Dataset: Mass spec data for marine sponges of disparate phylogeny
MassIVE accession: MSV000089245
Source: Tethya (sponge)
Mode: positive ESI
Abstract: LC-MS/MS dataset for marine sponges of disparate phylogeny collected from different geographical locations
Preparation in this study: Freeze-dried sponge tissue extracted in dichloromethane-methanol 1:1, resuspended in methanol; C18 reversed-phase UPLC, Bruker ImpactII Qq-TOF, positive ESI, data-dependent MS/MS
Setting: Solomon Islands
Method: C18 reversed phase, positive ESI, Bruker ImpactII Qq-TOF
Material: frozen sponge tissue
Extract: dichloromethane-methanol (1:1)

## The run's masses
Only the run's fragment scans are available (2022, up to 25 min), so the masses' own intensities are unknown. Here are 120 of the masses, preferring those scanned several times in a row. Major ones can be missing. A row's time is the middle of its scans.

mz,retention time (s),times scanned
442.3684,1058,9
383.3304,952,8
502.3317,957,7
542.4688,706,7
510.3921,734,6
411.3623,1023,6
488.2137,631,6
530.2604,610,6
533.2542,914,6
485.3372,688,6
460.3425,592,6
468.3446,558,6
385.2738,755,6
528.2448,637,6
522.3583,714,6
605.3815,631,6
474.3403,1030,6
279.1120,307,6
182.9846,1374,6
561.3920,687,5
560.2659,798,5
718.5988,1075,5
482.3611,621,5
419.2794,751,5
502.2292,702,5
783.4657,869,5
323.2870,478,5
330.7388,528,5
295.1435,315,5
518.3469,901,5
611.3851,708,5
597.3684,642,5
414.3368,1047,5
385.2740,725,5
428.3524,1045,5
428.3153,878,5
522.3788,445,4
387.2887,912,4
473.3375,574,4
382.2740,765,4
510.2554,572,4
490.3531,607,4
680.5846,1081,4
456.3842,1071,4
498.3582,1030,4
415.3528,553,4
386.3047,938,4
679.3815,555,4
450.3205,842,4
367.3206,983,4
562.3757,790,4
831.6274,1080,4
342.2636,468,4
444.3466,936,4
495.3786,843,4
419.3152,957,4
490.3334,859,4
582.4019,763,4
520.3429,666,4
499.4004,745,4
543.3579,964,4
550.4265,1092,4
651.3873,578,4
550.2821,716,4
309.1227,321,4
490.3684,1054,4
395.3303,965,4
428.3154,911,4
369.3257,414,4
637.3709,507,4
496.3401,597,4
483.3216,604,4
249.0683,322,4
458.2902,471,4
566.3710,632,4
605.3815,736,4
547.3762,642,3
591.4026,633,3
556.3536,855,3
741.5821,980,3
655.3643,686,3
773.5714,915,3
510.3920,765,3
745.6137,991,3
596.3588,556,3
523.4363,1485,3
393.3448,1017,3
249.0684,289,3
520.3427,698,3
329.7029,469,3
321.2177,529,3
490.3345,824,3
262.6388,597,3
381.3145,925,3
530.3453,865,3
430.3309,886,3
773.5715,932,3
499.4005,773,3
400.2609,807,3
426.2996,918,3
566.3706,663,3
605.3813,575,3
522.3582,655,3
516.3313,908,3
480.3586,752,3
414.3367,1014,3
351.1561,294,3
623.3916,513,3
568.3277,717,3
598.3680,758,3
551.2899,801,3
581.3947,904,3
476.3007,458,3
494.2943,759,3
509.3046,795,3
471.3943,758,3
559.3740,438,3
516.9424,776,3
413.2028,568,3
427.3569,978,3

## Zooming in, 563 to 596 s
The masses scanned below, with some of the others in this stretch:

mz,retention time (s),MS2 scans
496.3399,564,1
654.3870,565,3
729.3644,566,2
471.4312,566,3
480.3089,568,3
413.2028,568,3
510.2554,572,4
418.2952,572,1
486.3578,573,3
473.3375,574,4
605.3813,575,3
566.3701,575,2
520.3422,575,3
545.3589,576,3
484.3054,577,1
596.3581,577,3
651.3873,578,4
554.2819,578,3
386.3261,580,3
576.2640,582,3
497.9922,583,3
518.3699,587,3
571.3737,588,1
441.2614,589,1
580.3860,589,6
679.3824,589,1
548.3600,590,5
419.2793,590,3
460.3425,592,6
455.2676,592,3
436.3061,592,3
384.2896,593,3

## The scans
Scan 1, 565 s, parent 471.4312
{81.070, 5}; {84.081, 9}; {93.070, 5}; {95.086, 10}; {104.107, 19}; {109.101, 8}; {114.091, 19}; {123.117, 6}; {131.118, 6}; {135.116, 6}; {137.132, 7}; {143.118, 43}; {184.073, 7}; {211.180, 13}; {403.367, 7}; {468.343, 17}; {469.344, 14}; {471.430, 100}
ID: Ion C31H55N2O+, likely [M+H]+ of C31H54N2O; structure open. Confidence 0.98. Likely class: Prenol lipids.
Annotated peaks:
  81.070 = C6H9+
  84.081 = C5H10N+
  93.070 = C7H9+
  95.086 = C7H11+
  104.107 = C5H14NO+
  109.101 = C8H13+
  114.091 = C6H12NO+
  131.118 = C6H15N2O+
  143.118 = C7H15N2O+
  211.180 = C12H23N2O+
  403.367 = C26H47N2O+ (loss of C5H8)
  471.430 = C31H55N2O+ (precursor)

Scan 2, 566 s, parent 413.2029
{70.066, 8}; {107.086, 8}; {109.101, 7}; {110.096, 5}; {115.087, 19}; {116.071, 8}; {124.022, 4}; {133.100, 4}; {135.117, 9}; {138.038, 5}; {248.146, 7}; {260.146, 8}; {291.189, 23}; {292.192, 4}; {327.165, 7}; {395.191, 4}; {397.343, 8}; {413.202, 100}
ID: Precursor loses H2O to 395.191. Fragments with one fitting formula: 116.071 C5H10NO2+, 115.087 C5H11N2O+, 110.096 C7H12N+, 109.101 C8H13+, 107.086 C8H11+, 70.066 C4H8N+. Often a marker: 70.066 (proline immonium); isomers are possible.

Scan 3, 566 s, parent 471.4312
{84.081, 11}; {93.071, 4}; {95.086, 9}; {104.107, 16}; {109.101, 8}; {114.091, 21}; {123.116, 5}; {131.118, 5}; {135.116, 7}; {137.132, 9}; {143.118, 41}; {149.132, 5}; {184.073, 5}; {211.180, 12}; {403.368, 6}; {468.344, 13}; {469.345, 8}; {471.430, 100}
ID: Ion C31H55N2O+, likely [M+H]+ of C31H54N2O; structure open. Confidence 0.98. Likely class: Prenol lipids.
Annotated peaks:
  84.081 = C5H10N+
  93.071 = C7H9+
  95.086 = C7H11+
  104.107 = C5H14NO+
  109.101 = C8H13+
  114.091 = C6H12NO+
  131.118 = C6H15N2O+
  143.118 = C7H15N2O+
  149.132 = C11H17+
  211.180 = C12H23N2O+
  403.368 = C26H47N2O+ (loss of C5H8)
  471.430 = C31H55N2O+ (precursor)

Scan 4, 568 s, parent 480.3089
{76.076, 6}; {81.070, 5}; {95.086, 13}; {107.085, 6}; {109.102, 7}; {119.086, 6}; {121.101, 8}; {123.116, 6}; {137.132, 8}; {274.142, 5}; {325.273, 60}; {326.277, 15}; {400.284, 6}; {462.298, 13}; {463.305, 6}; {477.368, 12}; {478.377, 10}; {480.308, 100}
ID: Ion C23H47NO7P+, likely [M+H]+ of C23H46NO7P; structure open. Confidence 0.88. Likely class: Glycerophospholipids. A better scan would help confirm this.
Annotated peaks:
  76.076 = C3H10NO+
  81.070 = C6H9+
  95.086 = C7H11+
  107.085 = C8H11+
  109.102 = C8H13+
  119.086 = C9H11+
  274.142 = C9H25NO6P+
  325.273 = C20H37O3+ (loss of C3H10NO4P)
  400.284 = C18H43NO6P+ (loss of C5H4O)
  462.298 = C23H45NO6P+ (loss of H2O)
  480.308 = C23H47NO7P+ (precursor)
Candidates for C23H46NO7P [M+H]+, with the chance of each:
  CCCCCCCC=CCCCCCCCC(=O)OCC(O)COP(=O)(O)OCCNC (in silico) (0.12)
  CCCCCCC1CC1CCCCCCCC(=O)OCC(O)COP(=O)(O)OCCNC (in silico) (0.03)
  other (0.85)

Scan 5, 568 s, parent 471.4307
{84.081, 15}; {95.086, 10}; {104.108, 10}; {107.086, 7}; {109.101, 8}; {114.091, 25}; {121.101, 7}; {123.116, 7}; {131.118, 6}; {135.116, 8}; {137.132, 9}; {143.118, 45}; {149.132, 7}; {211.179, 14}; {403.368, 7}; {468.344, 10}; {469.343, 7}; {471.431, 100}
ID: Ion C31H55N2O+, likely [M+H]+ of C31H54N2O; structure open. Confidence 0.98. Likely class: Prenol lipids.
Annotated peaks:
  84.081 = C5H10N+
  95.086 = C7H11+
  104.108 = C5H14NO+
  107.086 = C8H11+
  109.101 = C8H13+
  114.091 = C6H12NO+
  131.118 = C6H15N2O+
  143.118 = C7H15N2O+
  149.132 = C11H17+
  211.179 = C12H23N2O+
  403.368 = C26H47N2O+ (loss of C5H8)
  471.431 = C31H55N2O+ (precursor)

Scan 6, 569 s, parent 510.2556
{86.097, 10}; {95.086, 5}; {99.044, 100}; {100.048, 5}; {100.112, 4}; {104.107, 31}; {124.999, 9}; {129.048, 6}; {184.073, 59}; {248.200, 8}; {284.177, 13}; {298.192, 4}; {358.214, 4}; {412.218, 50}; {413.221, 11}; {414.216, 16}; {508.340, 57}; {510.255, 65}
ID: Fragments with one fitting formula: 104.107 C5H14NO+, 95.086 C7H11+, 86.097 C5H12N+. Often a marker: 104.107 (choline); isomers are possible.

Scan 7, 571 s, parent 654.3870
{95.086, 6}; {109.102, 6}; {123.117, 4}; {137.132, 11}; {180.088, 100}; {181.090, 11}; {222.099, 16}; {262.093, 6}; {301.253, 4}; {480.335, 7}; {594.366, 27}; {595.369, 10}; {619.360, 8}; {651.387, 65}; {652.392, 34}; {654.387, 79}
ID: Precursor loses C2H4O2 to 594.366. Fragments with one fitting formula: 109.102 C8H13+, 95.086 C7H11+.

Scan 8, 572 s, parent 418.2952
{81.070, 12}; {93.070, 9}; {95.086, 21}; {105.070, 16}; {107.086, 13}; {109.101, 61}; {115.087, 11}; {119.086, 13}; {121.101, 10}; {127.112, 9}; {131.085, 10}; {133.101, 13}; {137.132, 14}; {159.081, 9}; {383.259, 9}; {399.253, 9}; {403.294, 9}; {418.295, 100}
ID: Ion C25H40NO4+, likely [M+NH4]+ of C25H36O4; structure open. Confidence 0.71.
Annotated peaks:
  81.070 = C6H9+
  93.070 = C7H9+
  95.086 = C7H11+
  105.070 = C8H9+
  107.086 = C8H11+
  109.101 = C8H13+
  119.086 = C9H11+
  127.112 = C8H15O+
  131.085 = C10H11+
  159.081 = C11H11O+
  383.259 = C25H35O3+ (loss of H2O + NH3)
  418.295 = C25H40NO4+ (precursor)

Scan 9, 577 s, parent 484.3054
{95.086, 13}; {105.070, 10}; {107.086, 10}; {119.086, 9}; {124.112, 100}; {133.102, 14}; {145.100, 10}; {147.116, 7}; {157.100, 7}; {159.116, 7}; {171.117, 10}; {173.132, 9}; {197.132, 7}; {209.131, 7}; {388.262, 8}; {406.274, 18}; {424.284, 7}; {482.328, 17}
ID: Formula candidates: C29H42NO5+, score 0.43. Fragments with one fitting formula: 171.117 C13H15+, 147.116 C11H15+, 124.112 C8H14N+, 119.086 C9H11+, 107.086 C8H11+, 105.070 C8H9+, 95.086 C7H11+.

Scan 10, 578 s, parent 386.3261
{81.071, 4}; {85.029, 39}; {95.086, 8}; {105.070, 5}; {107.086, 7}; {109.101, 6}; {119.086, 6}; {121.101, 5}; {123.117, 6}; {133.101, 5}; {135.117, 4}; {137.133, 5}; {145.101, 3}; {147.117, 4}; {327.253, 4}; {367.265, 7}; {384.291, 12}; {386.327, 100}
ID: Lipid: CAR 15:0 (C22H43NO4, [M+H]+).
Annotated peaks:
  81.071 = C6H9+
  85.029 = C4H5O2+
  95.086 = C7H11+
  105.070 = C8H9+
  107.086 = C8H11+
  109.101 = C8H13+
  119.086 = C9H11+
  145.101 = C11H13+
  147.117 = C11H15+
  327.253 = C19H35O4+ (loss of C3H9N)
  386.327 = C22H44NO4+ (precursor)

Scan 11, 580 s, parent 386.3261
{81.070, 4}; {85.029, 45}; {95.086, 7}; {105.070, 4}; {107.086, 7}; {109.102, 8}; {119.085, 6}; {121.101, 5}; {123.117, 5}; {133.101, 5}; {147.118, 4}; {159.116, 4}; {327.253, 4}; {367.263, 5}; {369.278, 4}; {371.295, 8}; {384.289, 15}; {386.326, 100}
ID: acylcarnitine; CAR 15:0; C22H43NO4; [M+H]+.
Annotated peaks:
  81.070 = C6H9+
  85.029 = C4H5O2+
  95.086 = C7H11+
  105.070 = C8H9+
  107.086 = C8H11+
  109.102 = C8H13+
  119.085 = C9H11+
  147.118 = C11H15+
  159.116 = C12H15+
  327.253 = C19H35O4+ (loss of C3H9N)
  386.326 = C22H44NO4+ (precursor)

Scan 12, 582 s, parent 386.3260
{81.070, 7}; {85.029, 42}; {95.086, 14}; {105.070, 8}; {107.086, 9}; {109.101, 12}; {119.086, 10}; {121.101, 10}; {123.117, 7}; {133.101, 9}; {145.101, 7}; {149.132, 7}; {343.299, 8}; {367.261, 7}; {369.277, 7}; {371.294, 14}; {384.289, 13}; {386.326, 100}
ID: The ion is C22H44NO4+. Confidence 0.98. Likely class: Fatty Acyls.
Annotated peaks:
  81.070 = C6H9+
  85.029 = C4H5O2+
  95.086 = C7H11+
  105.070 = C8H9+
  107.086 = C8H11+
  109.101 = C8H13+
  119.086 = C9H11+
  145.101 = C11H13+
  149.132 = C11H17+
  386.326 = C22H44NO4+ (precursor)

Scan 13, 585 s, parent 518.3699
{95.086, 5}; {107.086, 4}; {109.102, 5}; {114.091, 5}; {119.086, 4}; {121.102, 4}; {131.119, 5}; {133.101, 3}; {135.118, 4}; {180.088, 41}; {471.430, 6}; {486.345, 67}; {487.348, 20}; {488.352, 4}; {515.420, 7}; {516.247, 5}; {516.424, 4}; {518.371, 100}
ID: Precursor loses CH4O to 486.345. Fragments with one fitting formula: 131.119 C6H15N2O+, 119.086 C9H11+, 109.102 C8H13+, 107.086 C8H11+, 95.086 C7H11+.

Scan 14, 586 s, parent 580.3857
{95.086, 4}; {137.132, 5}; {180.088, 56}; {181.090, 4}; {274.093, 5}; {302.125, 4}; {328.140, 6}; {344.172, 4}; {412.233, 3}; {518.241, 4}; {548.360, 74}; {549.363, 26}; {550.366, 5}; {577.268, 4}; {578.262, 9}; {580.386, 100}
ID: Formula candidates: C32H54NO8+, score 0.42. Precursor loses CH4O to 548.360. Fragments with one fitting formula: 95.086 C7H11+.

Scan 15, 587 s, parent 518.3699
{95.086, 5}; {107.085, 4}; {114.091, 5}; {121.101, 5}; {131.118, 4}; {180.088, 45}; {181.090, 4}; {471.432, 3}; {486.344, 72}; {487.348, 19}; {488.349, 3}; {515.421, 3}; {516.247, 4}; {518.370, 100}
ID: Precursor loses CH4O to 486.344. Fragments with one fitting formula: 107.085 C8H11+, 95.086 C7H11+.

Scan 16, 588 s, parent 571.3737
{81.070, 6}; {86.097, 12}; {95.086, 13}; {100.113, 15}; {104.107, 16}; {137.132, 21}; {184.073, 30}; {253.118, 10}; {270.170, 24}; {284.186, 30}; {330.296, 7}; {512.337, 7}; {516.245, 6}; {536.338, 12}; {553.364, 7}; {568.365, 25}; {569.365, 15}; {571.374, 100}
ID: Precursor loses H2O to 553.364, H2O + NH3 to 536.338. Fragments with one fitting formula: 104.107 C5H14NO+, 100.113 C6H14N+, 95.086 C7H11+, 86.097 C5H12N+, 81.070 C6H9+. Often a marker: 104.107 (choline); isomers are possible.

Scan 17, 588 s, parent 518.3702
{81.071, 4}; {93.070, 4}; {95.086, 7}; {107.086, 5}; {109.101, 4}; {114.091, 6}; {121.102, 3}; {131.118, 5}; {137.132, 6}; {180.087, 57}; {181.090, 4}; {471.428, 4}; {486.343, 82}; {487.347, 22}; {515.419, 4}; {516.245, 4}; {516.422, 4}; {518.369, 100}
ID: Precursor loses CH4O to 486.343. Fragments with one fitting formula: 107.086 C8H11+, 95.086 C7H11+, 93.070 C7H9+, 81.071 C6H9+.

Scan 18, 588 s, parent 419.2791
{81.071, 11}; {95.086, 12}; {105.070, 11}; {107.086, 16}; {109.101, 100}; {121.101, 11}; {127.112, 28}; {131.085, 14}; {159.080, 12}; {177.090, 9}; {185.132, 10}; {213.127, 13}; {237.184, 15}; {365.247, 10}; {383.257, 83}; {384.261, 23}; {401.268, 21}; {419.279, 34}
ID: The ion is C25H39O5+. Confidence 1.00. Likely class: Prenol lipids.
Annotated peaks:
  81.071 = C6H9+
  95.086 = C7H11+
  105.070 = C8H9+
  107.086 = C8H11+
  109.101 = C8H13+
  127.112 = C8H15O+
  131.085 = C10H11+
  159.080 = C11H11O+
  177.090 = C11H13O2+
  185.132 = C14H17+
  213.127 = C15H17O+
  237.184 = C15H25O2+ (loss of C10H14O3)
  365.247 = C25H33O2+ (loss of 3 H2O)
  383.257 = C25H35O3+ (loss of 2 H2O)
  401.268 = C25H37O4+ (loss of H2O)
  419.279 = C25H39O5+ (precursor)

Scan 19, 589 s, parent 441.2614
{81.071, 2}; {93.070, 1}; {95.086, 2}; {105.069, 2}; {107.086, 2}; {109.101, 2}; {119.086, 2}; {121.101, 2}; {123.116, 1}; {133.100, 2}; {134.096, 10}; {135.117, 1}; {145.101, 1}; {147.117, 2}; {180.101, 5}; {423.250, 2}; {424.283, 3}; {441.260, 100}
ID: The ion is C25H38NaO5+. Confidence 0.98. Likely class: Prenol lipids. Another ion of the same compound would help confirm this.
Annotated peaks:
  81.071 = C6H9+
  93.070 = C7H9+
  95.086 = C7H11+
  105.069 = C8H9+
  107.086 = C8H11+
  109.101 = C8H13+
  119.086 = C9H11+
  145.101 = C11H13+
  147.117 = C11H15+
  423.250 = C25H36NaO4+ (loss of H2O)
  441.260 = C25H38NaO5+ (precursor)

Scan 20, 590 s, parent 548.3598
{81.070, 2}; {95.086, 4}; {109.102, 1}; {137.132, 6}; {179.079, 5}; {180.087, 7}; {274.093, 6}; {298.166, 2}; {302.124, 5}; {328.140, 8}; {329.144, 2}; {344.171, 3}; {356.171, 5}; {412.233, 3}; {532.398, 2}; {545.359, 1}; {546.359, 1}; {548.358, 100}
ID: Formula candidates: C31H50NO7+, score 0.38. Fragments with one fitting formula: 109.102 C8H13+, 95.086 C7H11+, 81.070 C6H9+.

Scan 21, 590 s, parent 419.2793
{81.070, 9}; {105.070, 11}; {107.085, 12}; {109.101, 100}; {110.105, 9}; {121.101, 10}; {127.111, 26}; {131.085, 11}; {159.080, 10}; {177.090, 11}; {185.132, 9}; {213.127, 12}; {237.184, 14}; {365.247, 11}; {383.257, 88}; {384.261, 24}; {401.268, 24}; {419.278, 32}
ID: The ion is C25H39O5+. Confidence 1.00. Likely class: Prenol lipids.
Annotated peaks:
  81.070 = C6H9+
  105.070 = C8H9+
  107.085 = C8H11+
  109.101 = C8H13+
  127.111 = C8H15O+
  131.085 = C10H11+
  159.080 = C11H11O+
  177.090 = C11H13O2+
  185.132 = C14H17+
  213.127 = C15H17O+
  237.184 = C15H25O2+ (loss of C10H14O3)
  365.247 = C25H33O2+ (loss of 3 H2O)
  383.257 = C25H35O3+ (loss of 2 H2O)
  401.268 = C25H37O4+ (loss of H2O)
  419.278 = C25H39O5+ (precursor)

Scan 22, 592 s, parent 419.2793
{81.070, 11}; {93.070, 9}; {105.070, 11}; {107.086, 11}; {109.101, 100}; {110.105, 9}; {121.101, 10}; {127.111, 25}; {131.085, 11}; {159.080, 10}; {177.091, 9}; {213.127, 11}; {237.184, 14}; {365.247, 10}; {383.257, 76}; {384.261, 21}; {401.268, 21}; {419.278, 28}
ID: The ion is C25H39O5+. Confidence 1.00. Likely class: Prenol lipids.
Annotated peaks:
  81.070 = C6H9+
  93.070 = C7H9+
  105.070 = C8H9+
  107.086 = C8H11+
  109.101 = C8H13+
  127.111 = C8H15O+
  131.085 = C10H11+
  159.080 = C11H11O+
  177.091 = C11H13O2+
  213.127 = C15H17O+
  237.184 = C15H25O2+ (loss of C10H14O3)
  365.247 = C25H33O2+ (loss of 3 H2O)
  383.257 = C25H35O3+ (loss of 2 H2O)
  401.268 = C25H37O4+ (loss of H2O)
  419.278 = C25H39O5+ (precursor)

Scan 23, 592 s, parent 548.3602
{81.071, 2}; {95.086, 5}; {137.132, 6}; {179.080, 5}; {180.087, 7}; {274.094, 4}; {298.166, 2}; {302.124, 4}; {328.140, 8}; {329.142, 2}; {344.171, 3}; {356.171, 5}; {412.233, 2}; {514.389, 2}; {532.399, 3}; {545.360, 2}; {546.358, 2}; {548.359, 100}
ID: Formula candidates: C31H50NO7+, score 0.22. Fragments with one fitting formula: 95.086 C7H11+, 81.071 C6H9+.

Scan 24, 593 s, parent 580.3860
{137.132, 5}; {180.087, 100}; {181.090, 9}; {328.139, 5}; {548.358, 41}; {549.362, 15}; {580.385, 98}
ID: Formula candidates: C32H54NO8+, score 0.27. Precursor loses CH4O to 548.358.

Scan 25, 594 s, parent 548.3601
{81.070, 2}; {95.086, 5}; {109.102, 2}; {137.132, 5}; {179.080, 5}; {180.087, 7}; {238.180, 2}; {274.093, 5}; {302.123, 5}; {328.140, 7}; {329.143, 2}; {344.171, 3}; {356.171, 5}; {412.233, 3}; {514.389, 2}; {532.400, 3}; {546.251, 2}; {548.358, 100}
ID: Formula candidates: C31H50NO7+, score 0.25. Fragments with one fitting formula: 109.102 C8H13+, 95.086 C7H11+, 81.070 C6H9+.

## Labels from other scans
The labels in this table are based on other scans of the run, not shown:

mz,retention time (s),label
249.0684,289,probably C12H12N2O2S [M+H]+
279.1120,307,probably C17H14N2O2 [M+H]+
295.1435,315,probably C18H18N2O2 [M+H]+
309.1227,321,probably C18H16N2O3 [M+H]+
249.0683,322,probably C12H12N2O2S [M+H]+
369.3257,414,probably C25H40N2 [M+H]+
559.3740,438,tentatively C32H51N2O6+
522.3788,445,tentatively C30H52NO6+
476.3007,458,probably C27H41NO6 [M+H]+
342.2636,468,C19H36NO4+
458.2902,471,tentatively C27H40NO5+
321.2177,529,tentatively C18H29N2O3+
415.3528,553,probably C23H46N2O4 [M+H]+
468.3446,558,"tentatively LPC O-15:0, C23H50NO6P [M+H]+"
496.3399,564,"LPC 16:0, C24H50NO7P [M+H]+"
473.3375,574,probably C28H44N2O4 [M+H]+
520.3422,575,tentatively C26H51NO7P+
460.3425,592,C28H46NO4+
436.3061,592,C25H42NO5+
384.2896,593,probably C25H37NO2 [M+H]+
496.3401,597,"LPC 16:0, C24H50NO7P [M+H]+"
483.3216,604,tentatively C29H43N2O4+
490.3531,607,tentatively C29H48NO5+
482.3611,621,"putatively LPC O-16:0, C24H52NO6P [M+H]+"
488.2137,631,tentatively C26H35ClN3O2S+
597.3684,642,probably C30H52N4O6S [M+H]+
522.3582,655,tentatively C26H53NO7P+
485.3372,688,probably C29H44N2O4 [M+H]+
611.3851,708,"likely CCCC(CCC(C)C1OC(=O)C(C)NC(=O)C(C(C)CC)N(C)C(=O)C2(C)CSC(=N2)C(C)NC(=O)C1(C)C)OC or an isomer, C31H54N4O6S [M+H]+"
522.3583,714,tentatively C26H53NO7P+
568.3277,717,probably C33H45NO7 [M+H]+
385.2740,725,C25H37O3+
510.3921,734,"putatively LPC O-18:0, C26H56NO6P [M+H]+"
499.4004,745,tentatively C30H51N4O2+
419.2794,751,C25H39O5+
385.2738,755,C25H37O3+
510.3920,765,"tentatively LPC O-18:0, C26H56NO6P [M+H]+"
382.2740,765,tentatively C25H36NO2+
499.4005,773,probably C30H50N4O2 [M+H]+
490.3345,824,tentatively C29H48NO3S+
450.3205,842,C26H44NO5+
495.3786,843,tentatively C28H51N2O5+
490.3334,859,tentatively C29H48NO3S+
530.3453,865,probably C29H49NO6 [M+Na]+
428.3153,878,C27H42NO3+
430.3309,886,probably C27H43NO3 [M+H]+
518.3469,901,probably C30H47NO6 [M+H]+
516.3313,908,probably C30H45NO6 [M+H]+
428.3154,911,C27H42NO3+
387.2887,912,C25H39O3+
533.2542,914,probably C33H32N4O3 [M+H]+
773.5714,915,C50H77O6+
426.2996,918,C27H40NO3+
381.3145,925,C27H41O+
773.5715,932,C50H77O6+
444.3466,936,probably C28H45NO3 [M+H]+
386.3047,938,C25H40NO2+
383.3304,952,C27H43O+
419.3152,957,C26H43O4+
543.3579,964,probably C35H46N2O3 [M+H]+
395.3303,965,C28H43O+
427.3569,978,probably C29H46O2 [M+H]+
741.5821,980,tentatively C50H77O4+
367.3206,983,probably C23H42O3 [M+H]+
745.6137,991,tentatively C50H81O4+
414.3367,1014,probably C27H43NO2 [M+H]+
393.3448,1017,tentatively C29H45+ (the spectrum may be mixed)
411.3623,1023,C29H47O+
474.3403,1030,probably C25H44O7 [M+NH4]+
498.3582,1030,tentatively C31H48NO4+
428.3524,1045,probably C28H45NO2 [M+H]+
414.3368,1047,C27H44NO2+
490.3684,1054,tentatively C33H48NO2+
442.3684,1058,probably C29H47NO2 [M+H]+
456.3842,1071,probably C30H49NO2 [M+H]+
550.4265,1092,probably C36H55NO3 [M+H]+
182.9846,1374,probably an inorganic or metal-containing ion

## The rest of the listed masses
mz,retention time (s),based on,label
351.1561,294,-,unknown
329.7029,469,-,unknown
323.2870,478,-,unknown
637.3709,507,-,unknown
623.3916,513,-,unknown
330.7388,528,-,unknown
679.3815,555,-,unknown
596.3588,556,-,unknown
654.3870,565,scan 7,unknown
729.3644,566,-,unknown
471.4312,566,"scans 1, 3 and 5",probably C31H54N2O [M+H]+
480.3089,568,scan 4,probably C23H46NO7P [M+H]+
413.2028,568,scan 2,unknown
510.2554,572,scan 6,unknown
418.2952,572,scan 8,probably C25H36O4 [M+NH4]+
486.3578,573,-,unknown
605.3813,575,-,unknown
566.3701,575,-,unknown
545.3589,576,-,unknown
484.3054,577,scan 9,unknown
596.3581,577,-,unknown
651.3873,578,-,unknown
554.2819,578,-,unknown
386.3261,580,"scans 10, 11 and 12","CAR 15:0, C22H43NO4 [M+H]+"
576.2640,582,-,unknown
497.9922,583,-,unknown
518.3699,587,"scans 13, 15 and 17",unknown
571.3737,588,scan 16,unknown
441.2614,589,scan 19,probably C25H38NaO5+
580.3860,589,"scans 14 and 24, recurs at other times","unknown (perhaps background, or a peak's tail)"
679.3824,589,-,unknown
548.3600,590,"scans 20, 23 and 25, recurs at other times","unknown (perhaps background, or a peak's tail)"
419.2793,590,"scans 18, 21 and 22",C25H39O5+
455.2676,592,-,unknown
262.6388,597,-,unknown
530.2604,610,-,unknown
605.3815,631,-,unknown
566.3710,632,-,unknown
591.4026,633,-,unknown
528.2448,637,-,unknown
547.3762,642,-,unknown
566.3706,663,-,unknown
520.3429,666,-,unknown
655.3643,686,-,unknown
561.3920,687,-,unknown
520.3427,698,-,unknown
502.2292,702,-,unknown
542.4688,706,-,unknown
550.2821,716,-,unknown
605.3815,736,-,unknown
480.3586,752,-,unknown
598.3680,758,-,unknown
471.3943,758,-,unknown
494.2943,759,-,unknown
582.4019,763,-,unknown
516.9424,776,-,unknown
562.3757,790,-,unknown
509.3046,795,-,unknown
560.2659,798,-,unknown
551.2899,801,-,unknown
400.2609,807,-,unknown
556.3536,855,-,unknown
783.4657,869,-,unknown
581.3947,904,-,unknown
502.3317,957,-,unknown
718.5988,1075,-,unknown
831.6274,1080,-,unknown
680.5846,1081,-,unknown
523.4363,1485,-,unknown